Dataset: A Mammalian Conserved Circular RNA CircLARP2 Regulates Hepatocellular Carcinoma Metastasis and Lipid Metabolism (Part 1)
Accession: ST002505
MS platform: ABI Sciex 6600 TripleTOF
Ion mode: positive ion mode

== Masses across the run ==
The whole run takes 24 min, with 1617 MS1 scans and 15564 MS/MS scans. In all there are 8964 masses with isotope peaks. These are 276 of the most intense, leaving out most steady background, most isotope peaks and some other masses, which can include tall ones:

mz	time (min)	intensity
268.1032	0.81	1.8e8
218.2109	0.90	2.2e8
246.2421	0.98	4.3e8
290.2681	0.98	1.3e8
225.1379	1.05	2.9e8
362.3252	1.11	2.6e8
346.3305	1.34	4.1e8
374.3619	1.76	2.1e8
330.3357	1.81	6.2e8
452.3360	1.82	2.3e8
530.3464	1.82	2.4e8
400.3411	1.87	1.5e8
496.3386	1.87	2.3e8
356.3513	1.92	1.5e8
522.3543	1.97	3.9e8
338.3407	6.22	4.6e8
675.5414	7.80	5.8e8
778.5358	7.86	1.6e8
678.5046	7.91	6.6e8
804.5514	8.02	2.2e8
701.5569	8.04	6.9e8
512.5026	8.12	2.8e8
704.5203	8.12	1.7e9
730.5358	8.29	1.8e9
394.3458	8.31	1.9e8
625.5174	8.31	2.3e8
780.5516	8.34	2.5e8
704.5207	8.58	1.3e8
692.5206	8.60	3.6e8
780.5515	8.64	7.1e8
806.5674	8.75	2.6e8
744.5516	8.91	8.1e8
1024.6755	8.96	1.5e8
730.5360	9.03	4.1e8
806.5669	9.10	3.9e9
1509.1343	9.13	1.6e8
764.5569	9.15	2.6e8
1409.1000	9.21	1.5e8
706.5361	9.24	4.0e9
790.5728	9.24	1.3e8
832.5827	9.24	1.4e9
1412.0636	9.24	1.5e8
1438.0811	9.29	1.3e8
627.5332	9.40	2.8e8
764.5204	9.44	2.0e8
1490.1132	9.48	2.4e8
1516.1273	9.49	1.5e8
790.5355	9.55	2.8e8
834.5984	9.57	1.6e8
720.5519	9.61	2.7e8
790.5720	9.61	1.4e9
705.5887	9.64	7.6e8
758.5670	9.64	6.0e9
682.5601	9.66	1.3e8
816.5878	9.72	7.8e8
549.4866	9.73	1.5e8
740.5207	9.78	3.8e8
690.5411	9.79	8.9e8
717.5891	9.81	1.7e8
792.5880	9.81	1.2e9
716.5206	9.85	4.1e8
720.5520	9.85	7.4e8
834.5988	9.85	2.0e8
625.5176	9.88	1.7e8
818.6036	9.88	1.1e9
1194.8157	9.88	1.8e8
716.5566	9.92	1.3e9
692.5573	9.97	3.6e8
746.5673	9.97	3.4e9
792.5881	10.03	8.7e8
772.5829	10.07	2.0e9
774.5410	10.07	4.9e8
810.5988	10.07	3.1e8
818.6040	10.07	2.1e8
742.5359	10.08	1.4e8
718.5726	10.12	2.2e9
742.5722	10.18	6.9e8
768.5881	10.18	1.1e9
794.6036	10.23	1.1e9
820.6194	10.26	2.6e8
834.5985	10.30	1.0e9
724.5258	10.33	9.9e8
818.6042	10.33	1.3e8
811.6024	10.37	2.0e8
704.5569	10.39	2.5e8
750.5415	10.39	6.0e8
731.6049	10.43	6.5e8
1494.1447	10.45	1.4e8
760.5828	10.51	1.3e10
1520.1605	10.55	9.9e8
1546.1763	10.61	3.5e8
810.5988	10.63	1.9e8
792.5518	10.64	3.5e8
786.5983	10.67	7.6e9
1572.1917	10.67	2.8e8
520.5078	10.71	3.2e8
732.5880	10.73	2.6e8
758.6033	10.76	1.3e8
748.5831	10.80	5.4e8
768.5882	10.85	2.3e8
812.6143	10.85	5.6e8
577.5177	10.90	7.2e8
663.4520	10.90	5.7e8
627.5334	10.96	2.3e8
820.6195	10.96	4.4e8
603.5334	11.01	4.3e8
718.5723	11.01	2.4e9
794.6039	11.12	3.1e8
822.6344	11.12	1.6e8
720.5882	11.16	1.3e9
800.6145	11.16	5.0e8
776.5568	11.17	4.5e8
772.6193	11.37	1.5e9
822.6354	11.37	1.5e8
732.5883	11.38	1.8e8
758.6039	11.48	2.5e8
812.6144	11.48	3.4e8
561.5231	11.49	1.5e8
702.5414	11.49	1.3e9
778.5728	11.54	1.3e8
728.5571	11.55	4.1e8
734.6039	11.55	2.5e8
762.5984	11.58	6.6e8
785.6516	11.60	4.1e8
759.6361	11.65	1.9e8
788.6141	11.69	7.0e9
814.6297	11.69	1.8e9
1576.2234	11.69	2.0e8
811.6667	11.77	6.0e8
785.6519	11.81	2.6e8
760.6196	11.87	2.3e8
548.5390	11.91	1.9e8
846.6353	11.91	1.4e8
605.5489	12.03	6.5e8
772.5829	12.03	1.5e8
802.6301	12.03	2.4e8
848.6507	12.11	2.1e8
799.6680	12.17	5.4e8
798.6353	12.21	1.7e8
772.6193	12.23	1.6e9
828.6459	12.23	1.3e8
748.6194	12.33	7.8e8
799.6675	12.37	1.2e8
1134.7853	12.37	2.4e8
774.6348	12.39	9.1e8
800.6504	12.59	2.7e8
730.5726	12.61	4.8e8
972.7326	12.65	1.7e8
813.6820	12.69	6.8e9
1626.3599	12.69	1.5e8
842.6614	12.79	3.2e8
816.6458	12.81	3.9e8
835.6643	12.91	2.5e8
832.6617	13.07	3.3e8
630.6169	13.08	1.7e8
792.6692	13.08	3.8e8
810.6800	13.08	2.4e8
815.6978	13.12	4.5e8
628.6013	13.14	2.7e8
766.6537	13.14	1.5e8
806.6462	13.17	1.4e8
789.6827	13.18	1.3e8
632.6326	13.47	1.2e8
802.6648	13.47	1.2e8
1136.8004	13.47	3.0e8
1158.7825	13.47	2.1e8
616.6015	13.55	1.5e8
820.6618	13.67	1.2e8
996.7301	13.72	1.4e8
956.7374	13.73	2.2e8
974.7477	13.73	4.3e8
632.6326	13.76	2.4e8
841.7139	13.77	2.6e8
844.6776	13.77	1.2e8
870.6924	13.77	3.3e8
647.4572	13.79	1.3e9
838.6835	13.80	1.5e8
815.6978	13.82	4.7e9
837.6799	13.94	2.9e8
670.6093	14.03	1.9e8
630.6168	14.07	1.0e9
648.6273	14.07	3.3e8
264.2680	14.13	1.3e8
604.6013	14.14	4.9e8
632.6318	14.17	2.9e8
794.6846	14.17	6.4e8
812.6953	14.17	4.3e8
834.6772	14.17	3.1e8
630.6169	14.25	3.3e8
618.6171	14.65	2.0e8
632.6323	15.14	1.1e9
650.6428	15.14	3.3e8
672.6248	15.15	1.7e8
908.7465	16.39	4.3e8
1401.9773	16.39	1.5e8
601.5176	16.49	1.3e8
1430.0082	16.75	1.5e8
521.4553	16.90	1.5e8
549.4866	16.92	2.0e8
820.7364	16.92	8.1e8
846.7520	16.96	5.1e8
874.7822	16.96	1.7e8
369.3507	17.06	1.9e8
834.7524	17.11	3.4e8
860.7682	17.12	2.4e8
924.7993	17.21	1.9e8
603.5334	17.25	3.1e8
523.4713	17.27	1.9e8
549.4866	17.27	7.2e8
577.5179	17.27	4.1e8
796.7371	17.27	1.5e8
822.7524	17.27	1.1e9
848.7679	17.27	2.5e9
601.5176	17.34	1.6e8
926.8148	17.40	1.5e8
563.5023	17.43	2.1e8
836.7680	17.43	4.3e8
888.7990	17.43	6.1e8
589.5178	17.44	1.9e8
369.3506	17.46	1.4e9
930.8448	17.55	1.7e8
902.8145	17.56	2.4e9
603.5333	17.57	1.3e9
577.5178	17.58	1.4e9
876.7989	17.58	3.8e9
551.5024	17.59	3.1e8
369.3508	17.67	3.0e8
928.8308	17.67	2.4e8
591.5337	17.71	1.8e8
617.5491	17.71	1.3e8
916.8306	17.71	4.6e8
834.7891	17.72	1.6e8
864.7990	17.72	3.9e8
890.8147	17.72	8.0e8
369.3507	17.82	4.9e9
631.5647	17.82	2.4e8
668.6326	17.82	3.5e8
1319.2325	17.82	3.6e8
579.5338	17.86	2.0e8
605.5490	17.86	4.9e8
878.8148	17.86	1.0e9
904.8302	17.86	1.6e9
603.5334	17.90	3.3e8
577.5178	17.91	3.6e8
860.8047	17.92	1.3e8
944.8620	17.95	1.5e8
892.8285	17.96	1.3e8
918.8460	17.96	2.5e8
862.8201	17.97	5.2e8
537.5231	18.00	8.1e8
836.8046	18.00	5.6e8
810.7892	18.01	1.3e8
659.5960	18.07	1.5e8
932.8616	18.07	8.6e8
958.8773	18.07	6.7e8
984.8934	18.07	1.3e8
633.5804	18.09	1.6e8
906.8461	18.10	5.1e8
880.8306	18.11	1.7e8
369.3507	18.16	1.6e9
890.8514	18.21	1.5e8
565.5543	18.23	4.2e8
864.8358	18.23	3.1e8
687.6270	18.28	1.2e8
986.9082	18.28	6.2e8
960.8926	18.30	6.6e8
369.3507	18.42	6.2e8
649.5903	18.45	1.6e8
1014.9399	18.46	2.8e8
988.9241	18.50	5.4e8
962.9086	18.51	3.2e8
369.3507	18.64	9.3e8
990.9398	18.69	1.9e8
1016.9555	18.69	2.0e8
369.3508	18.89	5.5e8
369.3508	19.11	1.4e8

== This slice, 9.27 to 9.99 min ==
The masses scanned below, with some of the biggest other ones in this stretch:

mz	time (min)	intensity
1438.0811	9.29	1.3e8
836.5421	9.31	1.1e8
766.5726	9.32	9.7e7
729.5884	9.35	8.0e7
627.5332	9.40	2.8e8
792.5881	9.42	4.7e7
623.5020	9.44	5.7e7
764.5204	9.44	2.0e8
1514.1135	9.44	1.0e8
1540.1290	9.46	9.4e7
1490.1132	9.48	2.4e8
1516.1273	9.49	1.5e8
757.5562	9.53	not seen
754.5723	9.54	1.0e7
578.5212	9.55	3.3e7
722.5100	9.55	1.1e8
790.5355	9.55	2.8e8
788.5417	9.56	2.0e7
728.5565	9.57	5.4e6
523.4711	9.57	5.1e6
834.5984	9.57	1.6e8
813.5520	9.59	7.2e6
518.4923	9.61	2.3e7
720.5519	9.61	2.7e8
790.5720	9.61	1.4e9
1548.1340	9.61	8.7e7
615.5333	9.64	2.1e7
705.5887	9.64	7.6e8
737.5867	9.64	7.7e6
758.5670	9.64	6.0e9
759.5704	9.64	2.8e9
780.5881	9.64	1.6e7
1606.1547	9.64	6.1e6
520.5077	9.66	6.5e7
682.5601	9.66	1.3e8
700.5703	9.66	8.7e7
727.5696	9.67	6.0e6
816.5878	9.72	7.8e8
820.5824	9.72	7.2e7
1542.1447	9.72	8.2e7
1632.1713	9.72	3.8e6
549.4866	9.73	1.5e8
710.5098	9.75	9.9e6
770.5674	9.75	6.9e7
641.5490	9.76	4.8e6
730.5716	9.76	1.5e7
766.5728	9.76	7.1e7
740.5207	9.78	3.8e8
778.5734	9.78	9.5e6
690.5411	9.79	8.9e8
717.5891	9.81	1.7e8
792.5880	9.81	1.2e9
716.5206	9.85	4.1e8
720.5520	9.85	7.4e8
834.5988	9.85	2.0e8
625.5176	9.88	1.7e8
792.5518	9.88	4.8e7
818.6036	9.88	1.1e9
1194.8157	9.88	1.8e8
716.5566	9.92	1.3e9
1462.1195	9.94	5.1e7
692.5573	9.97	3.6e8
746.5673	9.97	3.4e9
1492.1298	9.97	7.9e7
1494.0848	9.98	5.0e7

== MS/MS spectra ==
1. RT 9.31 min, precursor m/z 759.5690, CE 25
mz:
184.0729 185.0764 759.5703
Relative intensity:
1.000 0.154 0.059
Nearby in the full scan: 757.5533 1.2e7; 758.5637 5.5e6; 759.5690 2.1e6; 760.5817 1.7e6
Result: Lipid PC 34:2 (C42H80NO8P, [M+H]+); chains and positions are not fixed. What was isolated is the M+1 isotope of that ion.

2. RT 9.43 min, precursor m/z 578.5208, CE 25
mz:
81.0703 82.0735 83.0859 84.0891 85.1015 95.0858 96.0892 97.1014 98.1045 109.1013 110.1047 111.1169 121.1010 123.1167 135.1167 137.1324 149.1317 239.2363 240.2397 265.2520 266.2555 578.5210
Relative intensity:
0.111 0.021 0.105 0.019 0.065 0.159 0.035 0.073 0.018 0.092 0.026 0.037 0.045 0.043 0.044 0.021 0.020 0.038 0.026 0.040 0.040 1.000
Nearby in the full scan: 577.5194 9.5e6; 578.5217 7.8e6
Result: Best ion formula, uncertain: C37H69O4+.

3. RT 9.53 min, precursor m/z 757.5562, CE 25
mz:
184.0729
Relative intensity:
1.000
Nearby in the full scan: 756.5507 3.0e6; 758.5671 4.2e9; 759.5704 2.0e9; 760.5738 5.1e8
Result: Probably PC 34:3, C42H78NO8P, as [M+H]+. What was isolated is the M+1 isotope of that ion.

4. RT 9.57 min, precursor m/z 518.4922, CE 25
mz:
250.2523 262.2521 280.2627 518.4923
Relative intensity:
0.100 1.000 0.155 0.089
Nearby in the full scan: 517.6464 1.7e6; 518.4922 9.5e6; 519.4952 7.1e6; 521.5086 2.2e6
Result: The ion is C34H64NO2+.

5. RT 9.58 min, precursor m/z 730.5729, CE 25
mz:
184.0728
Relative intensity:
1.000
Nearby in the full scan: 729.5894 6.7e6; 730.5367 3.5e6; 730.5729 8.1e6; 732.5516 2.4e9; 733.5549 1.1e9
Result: Best ion formula, uncertain: C41H81NO7P+.
Fragment ions: 184.0728 = C5H15NO4P+

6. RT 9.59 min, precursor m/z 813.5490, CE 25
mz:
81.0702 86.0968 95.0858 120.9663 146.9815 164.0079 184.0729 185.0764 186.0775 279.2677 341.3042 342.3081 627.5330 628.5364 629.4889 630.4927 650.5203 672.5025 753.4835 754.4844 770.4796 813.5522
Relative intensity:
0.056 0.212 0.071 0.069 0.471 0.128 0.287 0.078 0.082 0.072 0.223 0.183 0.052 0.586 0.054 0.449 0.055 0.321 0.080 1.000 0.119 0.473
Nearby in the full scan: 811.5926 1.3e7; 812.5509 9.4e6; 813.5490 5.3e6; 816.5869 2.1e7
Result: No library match. No confident formula. Low-mass fragments fit 95.0858 C7H11+, 86.0968 C5H12N+, 81.0702 C6H9+.

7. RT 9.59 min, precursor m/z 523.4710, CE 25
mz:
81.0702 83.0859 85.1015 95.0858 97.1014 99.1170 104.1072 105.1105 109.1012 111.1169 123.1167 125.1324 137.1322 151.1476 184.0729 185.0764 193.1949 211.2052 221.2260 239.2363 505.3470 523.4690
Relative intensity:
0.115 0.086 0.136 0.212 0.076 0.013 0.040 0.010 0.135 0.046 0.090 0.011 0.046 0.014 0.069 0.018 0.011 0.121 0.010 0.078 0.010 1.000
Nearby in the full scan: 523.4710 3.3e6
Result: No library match. No confident formula. Low-mass fragments fit 137.1322 C10H17+, 125.1324 C9H17+, 123.1167 C9H15+, 111.1169 C8H15+, 109.1012 C8H13+, 104.1072 C5H14NO+, 99.1170 C7H15+, 97.1014 C7H13+, 95.0858 C7H11+, 85.1015 C6H13+, 83.0859 C6H11+, 81.0702 C6H9+. Commonly read as 104.1072 (choline), though other structures fit.

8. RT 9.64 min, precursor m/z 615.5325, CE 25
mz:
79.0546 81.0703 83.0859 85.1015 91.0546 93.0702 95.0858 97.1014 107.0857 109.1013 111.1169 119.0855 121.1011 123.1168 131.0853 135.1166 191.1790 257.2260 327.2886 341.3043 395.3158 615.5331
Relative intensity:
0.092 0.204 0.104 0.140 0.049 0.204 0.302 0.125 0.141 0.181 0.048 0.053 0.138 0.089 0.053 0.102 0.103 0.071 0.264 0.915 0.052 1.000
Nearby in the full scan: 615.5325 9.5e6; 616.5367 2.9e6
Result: Best ion formula, uncertain: C40H71O4+.
Fragment ions: 79.0546 = C6H7+ | 81.0703 = C6H9+ | 83.0859 = C6H11+ | 85.1015 = C6H13+ | 91.0546 = C7H7+ | 93.0702 = C7H9+ | 95.0858 = C7H11+ | 97.1014 = C7H13+ | 107.0857 = C8H11+ | 109.1013 = C8H13+ | 111.1169 = C8H15+ | 119.0855 = C9H11+ | 121.1011 = C9H13+ | 123.1168 = C9H15+ | 131.0853 = C10H11+ | 135.1166 = C10H15+ | 191.1790 = C14H23+ | 257.2260 = C19H29+ | 327.2886 = C20H39O3+ | 341.3043 = C21H41O3+ | 395.3158 = C24H43O4+ | 615.5331 = precursor

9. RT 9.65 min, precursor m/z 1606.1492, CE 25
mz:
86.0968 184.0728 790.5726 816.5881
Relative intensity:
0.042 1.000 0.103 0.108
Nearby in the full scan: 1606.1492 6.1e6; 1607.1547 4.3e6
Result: Probably PC O-38:6, C46H82NO7P, as [2M+Na]+. Another ion of the same compound would help confirm this.
Fragment ions: 86.0968 = C5H12N+

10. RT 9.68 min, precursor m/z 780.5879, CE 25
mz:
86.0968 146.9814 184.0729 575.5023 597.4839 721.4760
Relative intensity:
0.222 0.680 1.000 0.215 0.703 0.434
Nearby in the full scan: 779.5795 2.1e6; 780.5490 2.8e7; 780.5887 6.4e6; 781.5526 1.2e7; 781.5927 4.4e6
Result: Best ion formula, uncertain: C45H83NO7P+. The spectrum may be mixed.
Fragment ions: 86.0968 = C5H12N+ | 184.0729 = C5H15NO4P+ | 575.5023 = C37H67O4+ | 597.4839 = C32H70O7P+ (loss of C13H13N)

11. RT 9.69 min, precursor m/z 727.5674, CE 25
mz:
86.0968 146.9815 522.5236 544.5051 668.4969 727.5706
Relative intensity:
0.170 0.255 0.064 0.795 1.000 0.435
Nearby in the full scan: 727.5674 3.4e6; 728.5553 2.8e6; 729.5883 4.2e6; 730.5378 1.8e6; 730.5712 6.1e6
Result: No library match. No confident formula. Losses from the precursor: C3H9N to 668.4969. Low-mass fragments fit 86.0968 C5H12N+.

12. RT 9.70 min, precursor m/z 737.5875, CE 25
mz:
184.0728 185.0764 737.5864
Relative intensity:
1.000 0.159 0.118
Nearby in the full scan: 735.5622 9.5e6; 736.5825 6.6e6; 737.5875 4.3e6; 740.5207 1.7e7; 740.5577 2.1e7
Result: Tentatively the lipid PC O-32:0;O (C40H82NO8P, [M+H]+). What was isolated is the M+1 isotope of that ion.

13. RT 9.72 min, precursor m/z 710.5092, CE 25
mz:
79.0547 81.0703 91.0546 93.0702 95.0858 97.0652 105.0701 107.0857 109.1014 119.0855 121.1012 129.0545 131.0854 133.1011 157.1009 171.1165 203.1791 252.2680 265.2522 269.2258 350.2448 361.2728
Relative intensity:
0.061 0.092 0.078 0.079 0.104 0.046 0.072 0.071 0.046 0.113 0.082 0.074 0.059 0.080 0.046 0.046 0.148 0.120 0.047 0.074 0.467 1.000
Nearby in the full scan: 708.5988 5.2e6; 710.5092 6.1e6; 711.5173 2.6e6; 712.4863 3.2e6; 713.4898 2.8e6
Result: The ion is C40H73NO7P+.

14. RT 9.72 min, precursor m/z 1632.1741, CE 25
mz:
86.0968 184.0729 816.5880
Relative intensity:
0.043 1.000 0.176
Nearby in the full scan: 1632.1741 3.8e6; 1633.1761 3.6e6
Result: Tentatively the lipid PC O-40:8 (C48H82NO7P, [2M+H]+). Another ion of the same compound would help confirm this.
Fragment ions: 86.0968 = C5H12N+ | 184.0729 = C5H15NO4P+

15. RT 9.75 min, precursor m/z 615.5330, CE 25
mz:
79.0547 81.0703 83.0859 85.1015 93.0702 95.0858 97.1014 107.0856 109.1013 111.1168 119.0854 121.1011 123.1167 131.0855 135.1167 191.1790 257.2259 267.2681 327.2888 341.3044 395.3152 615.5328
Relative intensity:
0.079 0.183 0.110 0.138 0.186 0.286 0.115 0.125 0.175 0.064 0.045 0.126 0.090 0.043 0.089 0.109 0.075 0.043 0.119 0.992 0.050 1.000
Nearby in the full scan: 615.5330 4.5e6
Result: Best ion formula, uncertain: C40H71O4+. Likely class: Glycerolipids.
Fragment ions: 79.0547 = C6H7+ | 81.0703 = C6H9+ | 83.0859 = C6H11+ | 85.1015 = C6H13+ | 93.0702 = C7H9+ | 95.0858 = C7H11+ | 97.1014 = C7H13+ | 107.0856 = C8H11+ | 109.1013 = C8H13+ | 111.1168 = C8H15+ | 119.0854 = C9H11+ | 121.1011 = C9H13+ | 123.1167 = C9H15+ | 131.0855 = C10H11+ | 135.1167 = C10H15+ | 191.1790 = C14H23+ | 257.2259 = C19H29+ | 267.2681 = C18H35O+ | 327.2888 = C20H39O3+ | 341.3044 = C21H41O3+ | 395.3152 = C24H43O4+ | 615.5328 = precursor

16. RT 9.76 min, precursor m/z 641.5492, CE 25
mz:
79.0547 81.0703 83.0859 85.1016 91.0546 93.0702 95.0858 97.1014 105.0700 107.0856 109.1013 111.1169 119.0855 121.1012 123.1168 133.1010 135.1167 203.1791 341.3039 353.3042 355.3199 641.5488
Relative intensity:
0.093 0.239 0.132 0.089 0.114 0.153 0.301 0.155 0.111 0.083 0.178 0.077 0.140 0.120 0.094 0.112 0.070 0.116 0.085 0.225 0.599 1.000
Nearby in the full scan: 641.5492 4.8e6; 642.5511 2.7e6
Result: Best ion formula, uncertain: C42H73O4+.
Fragment ions: 79.0547 = C6H7+ | 81.0703 = C6H9+ | 83.0859 = C6H11+ | 85.1016 = C6H13+ | 91.0546 = C7H7+ | 93.0702 = C7H9+ | 95.0858 = C7H11+ | 97.1014 = C7H13+ | 105.0700 = C8H9+ | 107.0856 = C8H11+ | 109.1013 = C8H13+ | 111.1169 = C8H15+ | 119.0855 = C9H11+ | 121.1012 = C9H13+ | 123.1168 = C9H15+ | 133.1010 = C10H13+ | 135.1167 = C10H15+ | 203.1791 = C15H23+ | 353.3042 = C22H41O3+ | 355.3199 = C22H43O3+ | 641.5488 = precursor

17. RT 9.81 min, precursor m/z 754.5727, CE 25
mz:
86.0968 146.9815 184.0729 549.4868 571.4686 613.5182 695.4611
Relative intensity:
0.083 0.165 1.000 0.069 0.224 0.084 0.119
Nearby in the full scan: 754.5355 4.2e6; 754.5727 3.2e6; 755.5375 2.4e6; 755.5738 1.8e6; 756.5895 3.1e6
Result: Best ion formula, uncertain: C43H81NO7P+. The spectrum may be mixed.
Fragment ions: 86.0968 = C5H12N+ | 184.0729 = C5H15NO4P+ | 549.4868 = C35H65O4+ | 613.5182 = C40H69O4+

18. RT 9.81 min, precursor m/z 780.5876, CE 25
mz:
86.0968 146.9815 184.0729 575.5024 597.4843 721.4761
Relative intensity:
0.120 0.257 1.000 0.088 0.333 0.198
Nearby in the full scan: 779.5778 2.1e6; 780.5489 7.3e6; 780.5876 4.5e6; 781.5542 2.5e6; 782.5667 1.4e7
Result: Best ion formula, uncertain: C45H83NO7P+. The spectrum may be mixed.
Fragment ions: 86.0968 = C5H12N+ | 184.0729 = C5H15NO4P+ | 575.5024 = C37H67O4+ | 597.4843 = C32H70O7P+ (loss of C13H13N)

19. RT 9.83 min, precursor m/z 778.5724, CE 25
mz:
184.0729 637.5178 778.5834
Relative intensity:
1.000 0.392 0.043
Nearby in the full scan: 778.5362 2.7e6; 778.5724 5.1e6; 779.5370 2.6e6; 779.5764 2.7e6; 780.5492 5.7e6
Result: Best ion formula, uncertain: C43H82NNaO7P+. Another ion of the same compound would help confirm this.

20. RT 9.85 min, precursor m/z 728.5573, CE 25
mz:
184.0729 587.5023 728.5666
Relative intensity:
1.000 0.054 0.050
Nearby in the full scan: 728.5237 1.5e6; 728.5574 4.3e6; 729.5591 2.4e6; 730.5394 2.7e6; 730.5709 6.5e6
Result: The ion is C41H79NO7P+. Likely class: Glycerophospholipids.
Fragment ions: 184.0729 = C5H15NO4P+ | 587.5023 = C38H67O4+ | 728.5666 = precursor

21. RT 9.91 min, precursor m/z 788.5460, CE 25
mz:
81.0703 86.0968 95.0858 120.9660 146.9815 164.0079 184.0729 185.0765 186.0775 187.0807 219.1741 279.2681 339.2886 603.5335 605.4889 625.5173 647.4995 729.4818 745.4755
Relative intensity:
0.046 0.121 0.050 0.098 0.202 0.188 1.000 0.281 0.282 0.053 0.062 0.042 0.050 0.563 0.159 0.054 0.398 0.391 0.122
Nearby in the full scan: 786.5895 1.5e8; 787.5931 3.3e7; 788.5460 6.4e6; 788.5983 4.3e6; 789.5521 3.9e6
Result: Tentatively the lipid PS 36:2 (C42H78NO10P, [M+H]+).
Fragment ions: 81.0703 = C6H9+ | 86.0968 = C5H12N+ | 95.0858 = C7H11+ | 184.0729 = C5H15NO4P+ | 219.1741 = C15H23O+ | 279.2681 = C19H35O+ | 339.2886 = C21H39O3+ | 603.5335 = C39H71O4+ (loss of C3H8NO6P) | 625.5173 = C34H74O7P+ (loss of C8H5NO3) | 647.4995 = C36H72O7P+ (loss of C6H7NO3)

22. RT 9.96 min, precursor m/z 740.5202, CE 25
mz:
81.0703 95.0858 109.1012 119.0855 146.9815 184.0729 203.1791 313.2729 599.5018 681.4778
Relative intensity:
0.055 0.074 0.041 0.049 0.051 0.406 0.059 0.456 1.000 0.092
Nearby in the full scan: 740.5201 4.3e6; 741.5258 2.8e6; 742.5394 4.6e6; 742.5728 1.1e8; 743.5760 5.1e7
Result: The ion is C41H75NO8P+.

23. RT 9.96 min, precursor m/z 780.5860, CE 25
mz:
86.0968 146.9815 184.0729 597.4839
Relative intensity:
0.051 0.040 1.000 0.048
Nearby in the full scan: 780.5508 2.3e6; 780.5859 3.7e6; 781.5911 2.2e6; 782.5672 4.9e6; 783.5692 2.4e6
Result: C45H83NO7P+; most likely C45H82NO7P as [M+H]+. No structure assigned.
Fragment ions: 86.0968 = C5H12N+ | 184.0729 = C5H15NO4P+

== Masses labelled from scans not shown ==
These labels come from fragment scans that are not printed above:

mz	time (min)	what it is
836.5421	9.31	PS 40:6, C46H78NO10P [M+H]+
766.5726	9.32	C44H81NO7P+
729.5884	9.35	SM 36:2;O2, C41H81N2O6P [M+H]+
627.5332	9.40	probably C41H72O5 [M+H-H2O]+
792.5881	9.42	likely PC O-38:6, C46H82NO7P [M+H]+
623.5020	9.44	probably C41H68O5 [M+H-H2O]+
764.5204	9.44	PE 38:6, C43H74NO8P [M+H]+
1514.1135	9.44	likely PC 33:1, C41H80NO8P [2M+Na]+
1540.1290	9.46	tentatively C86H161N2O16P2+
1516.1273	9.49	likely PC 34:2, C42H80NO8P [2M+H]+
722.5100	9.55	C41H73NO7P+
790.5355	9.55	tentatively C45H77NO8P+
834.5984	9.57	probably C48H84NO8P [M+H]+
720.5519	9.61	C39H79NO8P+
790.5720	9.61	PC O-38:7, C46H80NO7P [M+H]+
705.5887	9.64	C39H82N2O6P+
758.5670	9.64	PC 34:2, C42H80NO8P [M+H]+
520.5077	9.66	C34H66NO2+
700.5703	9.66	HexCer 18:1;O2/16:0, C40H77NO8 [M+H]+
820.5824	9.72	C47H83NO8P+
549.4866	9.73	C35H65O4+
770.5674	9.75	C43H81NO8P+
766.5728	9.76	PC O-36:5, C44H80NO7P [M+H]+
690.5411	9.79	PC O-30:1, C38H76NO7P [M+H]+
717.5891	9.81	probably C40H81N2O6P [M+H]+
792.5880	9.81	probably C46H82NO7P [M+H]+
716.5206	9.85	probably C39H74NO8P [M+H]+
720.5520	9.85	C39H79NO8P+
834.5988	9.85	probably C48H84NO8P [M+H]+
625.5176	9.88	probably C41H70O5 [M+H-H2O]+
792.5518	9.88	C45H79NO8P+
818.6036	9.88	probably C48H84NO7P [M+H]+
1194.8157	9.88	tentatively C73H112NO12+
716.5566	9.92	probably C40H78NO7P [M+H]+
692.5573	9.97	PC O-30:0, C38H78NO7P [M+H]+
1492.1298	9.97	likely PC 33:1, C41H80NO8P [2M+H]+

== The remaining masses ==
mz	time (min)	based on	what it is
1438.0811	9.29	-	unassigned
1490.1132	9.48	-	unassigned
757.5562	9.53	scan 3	perhaps an isotope peak of C42H79NO8P+ (not in the survey scan, so doubtful)
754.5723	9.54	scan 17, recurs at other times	tentatively C43H81NO7P+ (the spectrum may be mixed) (perhaps background, or a peak's tail)
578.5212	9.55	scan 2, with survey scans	probably an isotope peak of 577.5176
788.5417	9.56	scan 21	tentatively PS 36:2, C42H78NO10P [M+H]+
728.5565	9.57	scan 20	C41H79NO7P+
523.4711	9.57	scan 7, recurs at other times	unassigned (perhaps background, or a peak's tail)
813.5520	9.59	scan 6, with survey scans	probably an isotope peak of 812.5483
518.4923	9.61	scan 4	probably C34H64NO2+
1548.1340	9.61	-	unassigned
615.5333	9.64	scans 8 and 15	tentatively C40H71O4+
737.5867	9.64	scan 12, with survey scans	probably an isotope peak of 736.5842
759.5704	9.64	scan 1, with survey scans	probably an isotope peak of 758.5670
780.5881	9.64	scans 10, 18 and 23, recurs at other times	probably C45H82NO7P [M+H]+ (perhaps background, or a peak's tail)
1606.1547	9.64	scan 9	likely PC O-38:6, C46H82NO7P [2M+Na]+
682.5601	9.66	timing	probably [M+H-H2O]+ of the molecule that gives 700.5703 (HexCer 18:1;O2/16:0)
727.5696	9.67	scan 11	unassigned
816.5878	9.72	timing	probably [M+H]+ of the molecule that gives 1632.1713 (tentatively PC O-40:8)
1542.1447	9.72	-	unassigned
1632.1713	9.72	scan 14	tentatively PC O-40:8, C48H82NO7P [2M+H]+
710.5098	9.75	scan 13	probably C40H73NO7P+
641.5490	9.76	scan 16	tentatively C42H73O4+
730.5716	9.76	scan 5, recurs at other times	tentatively C41H81NO7P+ (perhaps background, or a peak's tail)
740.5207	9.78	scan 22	probably C41H75NO8P+
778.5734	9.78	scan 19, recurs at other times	tentatively C43H82NNaO7P+ (perhaps background, or a peak's tail)
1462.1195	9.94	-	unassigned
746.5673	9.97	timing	probably [M+H]+ of the molecule that gives 1492.1298 (likely PC 33:1)
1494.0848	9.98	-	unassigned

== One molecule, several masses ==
- At 9.66 min, 2 masses probably come from one molecule, HexCer 18:1;O2/16:0 (C40H77NO8): 700.5703 [M+H]+ and 682.5601 [M+H-H2O]+.
- At 9.72 min, 2 masses probably come from one molecule, tentatively PC O-40:8 (C48H82NO7P): 1632.1713 [2M+H]+ and 816.5878 [M+H]+.
- At 9.97 min, 2 masses probably come from one molecule, likely PC 33:1 (C41H80NO8P): 1492.1298 [2M+H]+ and 746.5673 [M+H]+.